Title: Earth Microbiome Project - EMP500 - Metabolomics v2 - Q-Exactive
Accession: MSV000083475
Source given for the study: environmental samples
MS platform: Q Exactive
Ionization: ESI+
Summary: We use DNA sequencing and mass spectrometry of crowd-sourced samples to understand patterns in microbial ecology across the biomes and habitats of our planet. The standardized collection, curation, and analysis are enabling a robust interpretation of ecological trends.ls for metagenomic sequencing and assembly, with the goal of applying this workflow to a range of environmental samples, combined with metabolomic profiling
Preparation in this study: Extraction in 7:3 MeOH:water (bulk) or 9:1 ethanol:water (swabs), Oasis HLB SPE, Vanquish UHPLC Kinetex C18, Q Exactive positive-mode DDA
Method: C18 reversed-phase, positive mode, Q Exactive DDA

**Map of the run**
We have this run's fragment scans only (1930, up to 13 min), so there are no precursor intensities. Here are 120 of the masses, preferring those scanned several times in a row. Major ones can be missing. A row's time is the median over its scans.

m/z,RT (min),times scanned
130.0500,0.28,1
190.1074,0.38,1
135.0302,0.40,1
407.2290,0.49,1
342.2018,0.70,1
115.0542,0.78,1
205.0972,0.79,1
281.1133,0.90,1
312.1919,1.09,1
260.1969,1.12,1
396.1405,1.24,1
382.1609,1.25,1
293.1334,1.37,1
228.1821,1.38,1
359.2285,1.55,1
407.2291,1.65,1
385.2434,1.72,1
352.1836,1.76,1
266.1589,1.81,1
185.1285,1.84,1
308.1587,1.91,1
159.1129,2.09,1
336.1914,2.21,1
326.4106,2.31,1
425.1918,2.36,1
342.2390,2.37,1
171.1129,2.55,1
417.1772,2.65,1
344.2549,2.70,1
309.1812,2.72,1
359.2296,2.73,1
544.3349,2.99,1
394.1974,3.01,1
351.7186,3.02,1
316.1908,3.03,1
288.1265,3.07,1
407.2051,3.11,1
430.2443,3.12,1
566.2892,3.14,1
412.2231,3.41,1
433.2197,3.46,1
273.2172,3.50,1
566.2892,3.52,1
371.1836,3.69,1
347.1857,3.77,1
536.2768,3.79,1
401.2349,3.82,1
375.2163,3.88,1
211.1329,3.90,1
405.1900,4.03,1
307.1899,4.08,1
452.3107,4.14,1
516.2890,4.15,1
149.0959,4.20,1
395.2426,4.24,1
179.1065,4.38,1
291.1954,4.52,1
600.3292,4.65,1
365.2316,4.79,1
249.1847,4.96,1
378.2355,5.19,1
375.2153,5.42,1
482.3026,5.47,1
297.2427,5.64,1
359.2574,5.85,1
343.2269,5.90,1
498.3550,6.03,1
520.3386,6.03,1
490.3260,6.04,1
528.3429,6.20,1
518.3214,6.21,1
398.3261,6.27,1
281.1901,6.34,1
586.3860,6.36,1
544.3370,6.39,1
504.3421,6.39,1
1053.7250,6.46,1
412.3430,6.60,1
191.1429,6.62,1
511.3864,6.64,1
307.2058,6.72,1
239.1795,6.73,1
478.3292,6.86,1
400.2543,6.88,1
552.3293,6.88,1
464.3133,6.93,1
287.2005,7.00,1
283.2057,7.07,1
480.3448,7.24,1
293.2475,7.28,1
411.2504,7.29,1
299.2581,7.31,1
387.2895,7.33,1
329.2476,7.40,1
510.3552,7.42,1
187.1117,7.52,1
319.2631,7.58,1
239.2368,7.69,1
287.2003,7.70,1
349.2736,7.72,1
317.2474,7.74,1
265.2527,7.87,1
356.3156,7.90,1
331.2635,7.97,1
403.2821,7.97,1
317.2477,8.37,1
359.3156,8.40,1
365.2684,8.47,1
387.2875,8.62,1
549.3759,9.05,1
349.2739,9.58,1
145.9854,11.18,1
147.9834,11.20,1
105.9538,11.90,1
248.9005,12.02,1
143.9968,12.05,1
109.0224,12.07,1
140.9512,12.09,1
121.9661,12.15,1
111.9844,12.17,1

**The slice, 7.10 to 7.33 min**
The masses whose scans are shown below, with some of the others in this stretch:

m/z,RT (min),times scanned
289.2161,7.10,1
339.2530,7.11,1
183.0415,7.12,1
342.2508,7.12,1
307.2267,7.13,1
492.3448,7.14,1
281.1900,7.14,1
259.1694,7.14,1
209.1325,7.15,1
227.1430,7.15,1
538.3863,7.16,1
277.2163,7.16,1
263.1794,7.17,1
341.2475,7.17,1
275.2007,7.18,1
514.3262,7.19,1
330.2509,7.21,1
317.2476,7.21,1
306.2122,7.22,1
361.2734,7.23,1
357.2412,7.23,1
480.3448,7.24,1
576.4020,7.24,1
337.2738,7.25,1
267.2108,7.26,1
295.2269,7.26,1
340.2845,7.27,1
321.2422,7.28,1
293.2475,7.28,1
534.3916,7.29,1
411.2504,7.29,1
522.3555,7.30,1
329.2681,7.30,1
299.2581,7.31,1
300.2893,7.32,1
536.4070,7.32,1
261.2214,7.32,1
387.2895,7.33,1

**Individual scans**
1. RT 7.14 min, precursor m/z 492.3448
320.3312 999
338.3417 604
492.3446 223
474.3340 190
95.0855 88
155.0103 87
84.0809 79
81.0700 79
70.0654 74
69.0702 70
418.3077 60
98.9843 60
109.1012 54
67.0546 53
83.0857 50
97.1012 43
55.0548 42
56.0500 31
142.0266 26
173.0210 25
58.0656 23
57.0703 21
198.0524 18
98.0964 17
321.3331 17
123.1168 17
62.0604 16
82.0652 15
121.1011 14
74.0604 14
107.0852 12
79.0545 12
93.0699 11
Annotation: Lipid LPE O-20:2 (C25H50NO6P, [M+H]+); chains and positions are not fixed. Confidence 0.94.
Peak assignments: 55.0548 C4H7+; 67.0546 C5H7+; 69.0702 C5H9+; 70.0654 C4H8N+; 81.0700 C6H9+; 83.0857 C6H11+; 84.0809 C5H10N+; 95.0855 C7H11+; 97.1012 C7H13+; 98.9843 H4O4P+; 109.1012 C8H13+; 155.0103 C3H8O5P+; 320.3312 C22H42N+; 338.3417 C22H44NO+; 418.3077 C22H45NO4P+ loss of C3H6O2; 474.3340 C25H49NO5P+ loss of H2O; 492.3446 C25H51NO6P+ (precursor)

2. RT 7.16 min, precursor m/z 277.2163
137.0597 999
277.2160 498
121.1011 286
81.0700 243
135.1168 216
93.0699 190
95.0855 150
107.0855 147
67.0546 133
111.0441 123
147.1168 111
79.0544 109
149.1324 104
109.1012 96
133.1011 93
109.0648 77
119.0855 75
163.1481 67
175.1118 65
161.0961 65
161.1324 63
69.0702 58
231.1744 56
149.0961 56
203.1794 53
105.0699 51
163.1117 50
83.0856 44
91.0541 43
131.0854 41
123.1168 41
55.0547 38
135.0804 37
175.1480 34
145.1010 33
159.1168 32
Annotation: Composition C18H29O2+; not identified further. Confidence 1.00. Likely class: Fatty Acyls.
Peak assignments: 67.0546 C5H7+; 69.0702 C5H9+; 79.0544 C6H7+; 81.0700 C6H9+; 83.0856 C6H11+; 91.0541 C7H7+; 93.0699 C7H9+; 95.0855 C7H11+; 105.0699 C8H9+; 107.0855 C8H11+; 109.0648 C7H9O+; 109.1012 C8H13+; 111.0441 C6H7O2+; 119.0855 C9H11+; 121.1011 C9H13+; 123.1168 C9H15+; 131.0854 C10H11+; 133.1011 C10H13+; 135.1168 C10H15+; 137.0597 C8H9O2+; 147.1168 C11H15+; 149.0961 C10H13O+; 149.1324 C11H17+; 161.0961 C11H13O+; 161.1324 C12H17+; 163.1117 C11H15O+; 163.1481 C12H19+; 175.1118 C12H15O+; 203.1794 C15H23+ loss of C3H6O2; 231.1744 C16H23O+ loss of C2H6O; 277.2160 C18H29O2+ (precursor)

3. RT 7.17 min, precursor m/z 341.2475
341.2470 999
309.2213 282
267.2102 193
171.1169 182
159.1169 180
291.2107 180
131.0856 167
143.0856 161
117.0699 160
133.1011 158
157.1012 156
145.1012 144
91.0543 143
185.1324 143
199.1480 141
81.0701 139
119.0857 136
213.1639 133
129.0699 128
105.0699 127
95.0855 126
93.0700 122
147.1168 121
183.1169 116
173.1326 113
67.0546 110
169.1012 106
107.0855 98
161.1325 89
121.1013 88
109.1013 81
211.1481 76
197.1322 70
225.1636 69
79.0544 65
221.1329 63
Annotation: Composition C23H33O2+; not identified further. Confidence 1.00.
Peak assignments: 67.0546 C5H7+; 79.0544 C6H7+; 81.0701 C6H9+; 91.0543 C7H7+; 93.0700 C7H9+; 95.0855 C7H11+; 105.0699 C8H9+; 107.0855 C8H11+; 109.1013 C8H13+; 117.0699 C9H9+; 119.0857 C9H11+; 121.1013 C9H13+; 129.0699 C10H9+; 131.0856 C10H11+; 133.1011 C10H13+; 143.0856 C11H11+; 145.1012 C11H13+; 147.1168 C11H15+; 157.1012 C12H13+; 159.1169 C12H15+; 161.1325 C12H17+; 169.1012 C13H13+; 171.1169 C13H15+; 173.1326 C13H17+; 183.1169 C14H15+; 185.1324 C14H17+; 197.1322 C15H17+; 199.1480 C15H19+; 211.1481 C16H19+; 213.1639 C16H21+; 225.1636 C17H21+; 267.2102 C20H27+ loss of C3H6O2; 291.2107 C22H27+; 309.2213 C22H29O+ loss of CH4O; 341.2470 C23H33O2+ (precursor)

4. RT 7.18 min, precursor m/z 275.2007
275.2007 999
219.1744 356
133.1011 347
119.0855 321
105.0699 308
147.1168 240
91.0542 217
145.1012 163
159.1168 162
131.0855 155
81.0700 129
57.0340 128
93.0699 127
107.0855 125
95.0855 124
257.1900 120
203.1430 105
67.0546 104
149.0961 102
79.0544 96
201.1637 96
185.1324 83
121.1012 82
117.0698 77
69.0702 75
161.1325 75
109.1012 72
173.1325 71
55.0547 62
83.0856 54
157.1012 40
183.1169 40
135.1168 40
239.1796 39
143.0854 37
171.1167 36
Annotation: Composition C18H27O2+; not identified further. Confidence 1.00. Likely class: Fatty Acyls.
Peak assignments: 55.0547 C4H7+; 57.0340 C3H5O+; 67.0546 C5H7+; 69.0702 C5H9+; 79.0544 C6H7+; 81.0700 C6H9+; 83.0856 C6H11+; 91.0542 C7H7+; 93.0699 C7H9+; 95.0855 C7H11+; 105.0699 C8H9+; 107.0855 C8H11+; 109.1012 C8H13+; 117.0698 C9H9+; 119.0855 C9H11+; 121.1012 C9H13+; 131.0855 C10H11+; 133.1011 C10H13+; 135.1168 C10H15+; 143.0854 C11H11+; 145.1012 C11H13+; 147.1168 C11H15+; 149.0961 C10H13O+; 157.1012 C12H13+; 159.1168 C12H15+; 161.1325 C12H17+; 171.1167 C13H15+; 173.1325 C13H17+; 185.1324 C14H17+ loss of C4H10O2; 201.1637 C15H21+ loss of C3H6O2; 203.1430 C14H19O+ loss of C4H8O; 219.1744 C15H23O+ loss of C3H4O; 239.1796 C18H23+ loss of 2 H2O; 257.1900 C18H25O+ loss of H2O; 275.2007 C18H27O2+ (precursor)

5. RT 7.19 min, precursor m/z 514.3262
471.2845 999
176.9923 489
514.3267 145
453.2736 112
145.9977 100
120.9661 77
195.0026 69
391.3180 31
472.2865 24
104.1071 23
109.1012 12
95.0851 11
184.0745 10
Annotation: Appears at about the same time as scan 1, and the two masses fit one molecule, C25H50NO6P, as [M+H]+ there and [M+Na]+ here. A weak lead: LPE O-20:2, C25H50NO6P, [M+Na]+. Confidence 0.69.
Peak assignments: 145.9977 C2H6NNaO3P+; 176.9923 C3H7NaO5P+; 195.0026 C3H9NaO6P+; 453.2736 C23H43NaO5P+ loss of C2H7NO; 471.2845 C23H45NaO6P+ loss of C2H5N; 514.3267 C25H50NNaO6P+ (precursor)

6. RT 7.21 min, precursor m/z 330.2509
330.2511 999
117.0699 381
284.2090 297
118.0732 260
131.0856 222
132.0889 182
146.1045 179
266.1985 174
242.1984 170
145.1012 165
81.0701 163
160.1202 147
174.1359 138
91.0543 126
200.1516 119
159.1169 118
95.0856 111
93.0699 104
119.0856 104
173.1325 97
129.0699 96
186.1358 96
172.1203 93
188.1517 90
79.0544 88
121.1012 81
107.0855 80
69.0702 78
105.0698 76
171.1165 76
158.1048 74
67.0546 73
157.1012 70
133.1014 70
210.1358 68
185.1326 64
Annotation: Composition C22H33O2+; not identified further. What was isolated is the M+1 isotope of that ion. Confidence 0.97.

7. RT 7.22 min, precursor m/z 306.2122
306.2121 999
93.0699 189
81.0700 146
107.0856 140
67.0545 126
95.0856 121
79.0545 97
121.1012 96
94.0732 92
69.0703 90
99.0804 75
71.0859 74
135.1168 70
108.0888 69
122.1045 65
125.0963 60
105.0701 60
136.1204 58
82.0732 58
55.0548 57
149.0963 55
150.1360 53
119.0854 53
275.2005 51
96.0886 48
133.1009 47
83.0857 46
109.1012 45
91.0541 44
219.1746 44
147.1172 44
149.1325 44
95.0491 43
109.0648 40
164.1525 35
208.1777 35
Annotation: Low-mass fragments fit 105.0701 C8H9+, 99.0804 C6H11O+, 95.0856 C7H11+, 95.0491 C6H7O+, 93.0699 C7H9+, 91.0541 C7H7+, 83.0857 C6H11+, 81.0700 C6H9+, 79.0545 C6H7+, 71.0859 C5H11+, 69.0703 C5H9+, 67.0545 C5H7+, 55.0548 C4H7+. Commonly read as 91.0541 (benzyl or tropylium), though other structures fit.

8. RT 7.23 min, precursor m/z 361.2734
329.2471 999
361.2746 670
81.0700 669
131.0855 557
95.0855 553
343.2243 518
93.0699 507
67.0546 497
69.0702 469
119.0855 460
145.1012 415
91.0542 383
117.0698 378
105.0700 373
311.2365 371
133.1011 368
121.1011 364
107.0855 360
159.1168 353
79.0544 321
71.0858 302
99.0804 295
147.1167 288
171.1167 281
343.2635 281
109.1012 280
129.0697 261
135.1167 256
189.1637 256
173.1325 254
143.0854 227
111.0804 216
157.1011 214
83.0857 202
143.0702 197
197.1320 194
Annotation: Composition C23H37O3+; not identified further. Confidence 1.00.
Peak assignments: 67.0546 C5H7+; 69.0702 C5H9+; 71.0858 C5H11+; 79.0544 C6H7+; 81.0700 C6H9+; 83.0857 C6H11+; 91.0542 C7H7+; 93.0699 C7H9+; 95.0855 C7H11+; 99.0804 C6H11O+; 105.0700 C8H9+; 107.0855 C8H11+; 109.1012 C8H13+; 111.0804 C7H11O+; 117.0698 C9H9+; 119.0855 C9H11+; 121.1011 C9H13+; 129.0697 C10H9+; 131.0855 C10H11+; 133.1011 C10H13+; 135.1167 C10H15+; 143.0702 C7H11O3+; 143.0854 C11H11+; 145.1012 C11H13+; 147.1167 C11H15+; 157.1011 C12H13+; 159.1168 C12H15+; 171.1167 C13H15+; 173.1325 C13H17+; 189.1637 C14H21+; 197.1320 C15H17+; 311.2365 C22H31O+; 329.2471 C22H33O2+ loss of CH4O; 343.2635 C23H35O2+ loss of H2O; 361.2746 C23H37O3+ (precursor)

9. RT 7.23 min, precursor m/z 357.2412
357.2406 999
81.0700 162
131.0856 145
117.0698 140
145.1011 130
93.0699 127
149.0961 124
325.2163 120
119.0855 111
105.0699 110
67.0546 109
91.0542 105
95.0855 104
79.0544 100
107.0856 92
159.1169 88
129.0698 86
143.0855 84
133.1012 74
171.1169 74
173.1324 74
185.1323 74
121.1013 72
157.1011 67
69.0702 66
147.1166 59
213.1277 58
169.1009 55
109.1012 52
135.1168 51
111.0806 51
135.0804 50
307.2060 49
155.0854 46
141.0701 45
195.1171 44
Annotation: Composition C23H33O3+; not identified further. Confidence 1.00.
Peak assignments: 67.0546 C5H7+; 69.0702 C5H9+; 79.0544 C6H7+; 81.0700 C6H9+; 91.0542 C7H7+; 93.0699 C7H9+; 95.0855 C7H11+; 105.0699 C8H9+; 107.0856 C8H11+; 109.1012 C8H13+; 111.0806 C7H11O+; 117.0698 C9H9+; 119.0855 C9H11+; 121.1013 C9H13+; 129.0698 C10H9+; 131.0856 C10H11+; 133.1012 C10H13+; 135.0804 C9H11O+; 135.1168 C10H15+; 141.0701 C11H9+; 143.0855 C11H11+; 145.1011 C11H13+; 147.1166 C11H15+; 149.0961 C10H13O+; 155.0854 C12H11+; 157.1011 C12H13+; 159.1169 C12H15+; 169.1009 C13H13+; 171.1169 C13H15+; 173.1324 C13H17+; 185.1323 C14H17+; 195.1171 C15H15+; 213.1277 C15H17O+; 307.2060 C22H27O+; 325.2163 C22H29O2+ loss of CH4O; 357.2406 C23H33O3+ (precursor)

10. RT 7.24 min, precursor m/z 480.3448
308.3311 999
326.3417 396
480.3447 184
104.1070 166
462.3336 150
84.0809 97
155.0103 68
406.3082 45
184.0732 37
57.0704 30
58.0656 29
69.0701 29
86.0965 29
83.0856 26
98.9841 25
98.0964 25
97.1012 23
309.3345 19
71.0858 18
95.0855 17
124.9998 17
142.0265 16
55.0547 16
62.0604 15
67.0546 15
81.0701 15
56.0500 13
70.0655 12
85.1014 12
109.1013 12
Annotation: Probably LPE O-19:1, C24H50NO6P, as [M+H]+. Confidence 0.85.
Peak assignments: 84.0809 C5H10N+; 104.1070 C5H14NO+; 155.0103 C3H8O5P+; 308.3311 C21H42N+; 326.3417 C21H44NO+; 406.3082 C21H45NO4P+ loss of C3H6O2; 462.3336 C24H49NO5P+ loss of H2O; 480.3447 C24H51NO6P+ (precursor)

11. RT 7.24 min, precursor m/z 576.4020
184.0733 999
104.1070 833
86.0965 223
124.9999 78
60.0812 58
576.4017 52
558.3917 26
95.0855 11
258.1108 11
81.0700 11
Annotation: LPC 22:2, C30H58NO7P, [M+H]+; lysophosphatidylcholine by its class-specific fragments. Double-bond position and branching are not determined.
Peak assignments: 60.0812 C3H10N+; 86.0965 C5H12N+; 104.1070 C5H14NO+; 124.9999 C2H6O4P+; 184.0733 C5H15NO4P+; 576.4017 C30H59NO7P+ (precursor)

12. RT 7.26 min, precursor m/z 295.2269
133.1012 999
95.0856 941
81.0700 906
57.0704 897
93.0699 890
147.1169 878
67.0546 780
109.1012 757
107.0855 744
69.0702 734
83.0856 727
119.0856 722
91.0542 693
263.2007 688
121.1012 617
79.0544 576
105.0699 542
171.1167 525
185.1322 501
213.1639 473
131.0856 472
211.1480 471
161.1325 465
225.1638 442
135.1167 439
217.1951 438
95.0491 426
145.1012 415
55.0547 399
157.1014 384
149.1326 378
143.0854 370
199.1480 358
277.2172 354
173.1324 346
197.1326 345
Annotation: Composition C18H31O3+; not identified further. Confidence 0.99.
Peak assignments: 55.0547 C4H7+; 57.0704 C4H9+; 67.0546 C5H7+; 69.0702 C5H9+; 79.0544 C6H7+; 81.0700 C6H9+; 83.0856 C6H11+; 91.0542 C7H7+; 93.0699 C7H9+; 95.0491 C6H7O+; 95.0856 C7H11+; 105.0699 C8H9+; 107.0855 C8H11+; 109.1012 C8H13+; 119.0856 C9H11+; 121.1012 C9H13+; 131.0856 C10H11+; 133.1012 C10H13+; 135.1167 C10H15+; 143.0854 C11H11+; 145.1012 C11H13+; 147.1169 C11H15+; 149.1326 C11H17+; 157.1014 C12H13+; 161.1325 C12H17+; 197.1326 C15H17+; 199.1480 C15H19+; 211.1480 C16H19+; 213.1639 C16H21+; 217.1951 C16H25+ loss of C2H6O3; 225.1638 C17H21+; 263.2007 C17H27O2+ loss of CH4O; 277.2172 C18H29O2+ loss of H2O

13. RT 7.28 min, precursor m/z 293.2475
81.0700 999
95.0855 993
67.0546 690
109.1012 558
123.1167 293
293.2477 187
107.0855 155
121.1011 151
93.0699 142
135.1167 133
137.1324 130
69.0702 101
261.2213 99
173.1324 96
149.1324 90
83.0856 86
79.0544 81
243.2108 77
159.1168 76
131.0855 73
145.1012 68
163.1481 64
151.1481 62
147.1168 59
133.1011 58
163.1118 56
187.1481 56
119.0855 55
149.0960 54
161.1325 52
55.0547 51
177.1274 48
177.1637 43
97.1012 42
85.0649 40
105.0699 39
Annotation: A weak lead: FA 18:3 methyl ester, C19H32O2, [M+H]+. Confidence 0.59.
Peak assignments: 55.0547 C4H7+; 67.0546 C5H7+; 69.0702 C5H9+; 79.0544 C6H7+; 81.0700 C6H9+; 83.0856 C6H11+; 85.0649 C5H9O+; 93.0699 C7H9+; 95.0855 C7H11+; 97.1012 C7H13+; 107.0855 C8H11+; 109.1012 C8H13+; 119.0855 C9H11+; 121.1011 C9H13+; 123.1167 C9H15+; 131.0855 C10H11+; 133.1011 C10H13+; 135.1167 C10H15+; 137.1324 C10H17+; 145.1012 C11H13+; 147.1168 C11H15+; 149.0960 C10H13O+; 149.1324 C11H17+; 151.1481 C11H19+; 159.1168 C12H15+; 161.1325 C12H17+; 163.1118 C11H15O+; 163.1481 C12H19+; 177.1274 C12H17O+; 177.1637 C13H21+; 243.2108 C18H27+; 261.2213 C18H29O+ loss of CH4O; 293.2477 C19H33O2+ (precursor)

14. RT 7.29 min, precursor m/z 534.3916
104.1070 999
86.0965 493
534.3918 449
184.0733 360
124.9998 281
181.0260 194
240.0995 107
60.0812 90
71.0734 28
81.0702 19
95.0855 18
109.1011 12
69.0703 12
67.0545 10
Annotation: Ion C28H57NO6P+, likely [M+H]+ of C28H56NO6P; structure open. Confidence 0.91. Likely class: Glycerophospholipids.
Peak assignments: 60.0812 C3H10N+; 86.0965 C5H12N+; 104.1070 C5H14NO+; 124.9998 C2H6O4P+; 181.0260 C5H10O5P+; 184.0733 C5H15NO4P+; 240.0995 C8H19NO5P+; 534.3918 C28H57NO6P+ (precursor)

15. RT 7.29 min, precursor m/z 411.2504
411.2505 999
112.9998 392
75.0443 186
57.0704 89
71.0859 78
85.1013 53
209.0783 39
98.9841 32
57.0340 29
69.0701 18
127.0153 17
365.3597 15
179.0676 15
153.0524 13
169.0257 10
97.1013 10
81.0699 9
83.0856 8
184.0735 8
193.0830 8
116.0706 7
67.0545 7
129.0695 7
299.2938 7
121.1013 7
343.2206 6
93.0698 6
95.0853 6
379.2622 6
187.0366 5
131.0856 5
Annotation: Tentative composition C24H36NaO4+. A better scan would help confirm this. Confidence 0.69.
Peak assignments: 57.0340 C3H5O+; 57.0704 C4H9+; 69.0701 C5H9+; 71.0859 C5H11+; 75.0443 C3H7O2+; 85.1013 C6H13+; 127.0153 C7H4NaO+; 209.0783 C9H14NaO4+; 411.2505 C24H36NaO4+ (precursor)

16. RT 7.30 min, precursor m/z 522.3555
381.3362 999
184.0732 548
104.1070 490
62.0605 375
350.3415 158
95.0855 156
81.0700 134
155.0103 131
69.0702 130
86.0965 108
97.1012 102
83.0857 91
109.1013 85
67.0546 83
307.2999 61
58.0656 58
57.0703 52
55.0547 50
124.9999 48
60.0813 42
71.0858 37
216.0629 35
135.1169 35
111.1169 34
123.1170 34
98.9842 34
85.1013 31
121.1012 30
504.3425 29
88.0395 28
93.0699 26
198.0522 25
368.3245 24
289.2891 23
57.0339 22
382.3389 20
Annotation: Composition C26H53NO7P+; not identified further. Confidence 1.00. Likely class: Glycerophospholipids.
Peak assignments: 55.0547 C4H7+; 57.0703 C4H9+; 58.0656 C3H8N+; 60.0813 C3H10N+; 62.0605 C2H8NO+; 67.0546 C5H7+; 69.0702 C5H9+; 81.0700 C6H9+; 83.0857 C6H11+; 86.0965 C5H12N+; 95.0855 C7H11+; 97.1012 C7H13+; 104.1070 C5H14NO+; 109.1013 C8H13+; 124.9999 C2H6O4P+; 155.0103 C3H8O5P+; 184.0732 C5H15NO4P+; 307.2999 C21H39O+; 350.3415 C23H44NO+; 381.3362 C24H45O3+

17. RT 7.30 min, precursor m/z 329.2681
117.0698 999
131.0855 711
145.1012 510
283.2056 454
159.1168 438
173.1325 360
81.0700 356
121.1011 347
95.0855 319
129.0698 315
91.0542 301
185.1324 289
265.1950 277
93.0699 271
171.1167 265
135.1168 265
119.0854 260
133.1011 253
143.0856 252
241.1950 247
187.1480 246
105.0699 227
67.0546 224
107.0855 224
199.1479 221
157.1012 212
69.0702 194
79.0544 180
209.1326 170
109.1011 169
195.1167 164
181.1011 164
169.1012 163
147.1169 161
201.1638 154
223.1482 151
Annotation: Tentative composition C19H37O4+. A better scan would help confirm this. Confidence 0.90.
Peak assignments: 67.0546 C5H7+; 69.0702 C5H9+; 79.0544 C6H7+; 81.0700 C6H9+; 91.0542 C7H7+; 93.0699 C7H9+; 95.0855 C7H11+; 105.0699 C8H9+; 107.0855 C8H11+; 109.1011 C8H13+; 117.0698 C9H9+; 119.0854 C9H11+; 121.1011 C9H13+; 129.0698 C10H9+; 131.0855 C10H11+; 133.1011 C10H13+; 135.1168 C10H15+; 143.0856 C11H11+; 145.1012 C11H13+; 147.1169 C11H15+; 157.1012 C12H13+; 159.1168 C12H15+; 171.1167 C13H15+; 173.1325 C13H17+; 241.1950 C18H25+

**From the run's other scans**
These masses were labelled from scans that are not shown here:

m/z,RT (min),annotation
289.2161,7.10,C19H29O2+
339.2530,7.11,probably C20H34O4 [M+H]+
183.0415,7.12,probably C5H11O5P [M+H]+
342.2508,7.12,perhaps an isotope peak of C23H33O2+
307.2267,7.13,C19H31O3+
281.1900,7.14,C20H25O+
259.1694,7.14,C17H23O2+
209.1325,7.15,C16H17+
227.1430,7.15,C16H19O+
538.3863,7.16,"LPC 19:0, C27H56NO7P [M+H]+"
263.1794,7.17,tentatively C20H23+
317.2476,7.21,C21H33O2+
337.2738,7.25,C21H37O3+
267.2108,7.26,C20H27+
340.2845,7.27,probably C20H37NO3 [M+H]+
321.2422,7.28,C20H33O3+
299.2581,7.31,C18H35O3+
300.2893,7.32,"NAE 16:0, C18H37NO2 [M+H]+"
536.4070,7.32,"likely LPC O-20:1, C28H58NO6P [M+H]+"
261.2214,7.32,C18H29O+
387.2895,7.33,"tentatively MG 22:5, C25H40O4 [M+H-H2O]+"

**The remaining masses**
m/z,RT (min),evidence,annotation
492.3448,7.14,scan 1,"LPE O-20:2, C25H50NO6P [M+H]+"
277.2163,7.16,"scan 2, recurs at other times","C18H29O2+ (perhaps background, or a peak's tail)"
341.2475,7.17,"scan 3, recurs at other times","C23H33O2+ (perhaps background, or a peak's tail)"
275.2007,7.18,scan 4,C18H27O2+
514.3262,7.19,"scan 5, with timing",probably [M+Na]+ of the molecule that gives 492.3448 (LPE O-20:2)
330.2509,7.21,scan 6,perhaps an isotope peak of C22H33O2+
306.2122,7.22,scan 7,not assigned
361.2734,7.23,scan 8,C23H37O3+
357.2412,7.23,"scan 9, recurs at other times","C23H33O3+ (perhaps background, or a peak's tail)"
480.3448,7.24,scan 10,"likely LPE O-19:1, C24H50NO6P [M+H]+"
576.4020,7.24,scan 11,"LPC 22:2, C30H58NO7P [M+H]+"
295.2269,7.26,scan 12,C18H31O3+
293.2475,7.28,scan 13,"tentatively FA 18:3 methyl ester, C19H32O2 [M+H]+"
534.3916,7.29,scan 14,probably C28H56NO6P [M+H]+
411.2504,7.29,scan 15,tentatively C24H36NaO4+
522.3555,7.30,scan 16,C26H53NO7P+
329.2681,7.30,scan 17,tentatively C19H37O4+

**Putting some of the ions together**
- At 7.14 min, 2 masses probably come from one molecule, LPE O-20:2 (C25H50NO6P): 492.3448 [M+H]+ and 514.3262 [M+Na]+.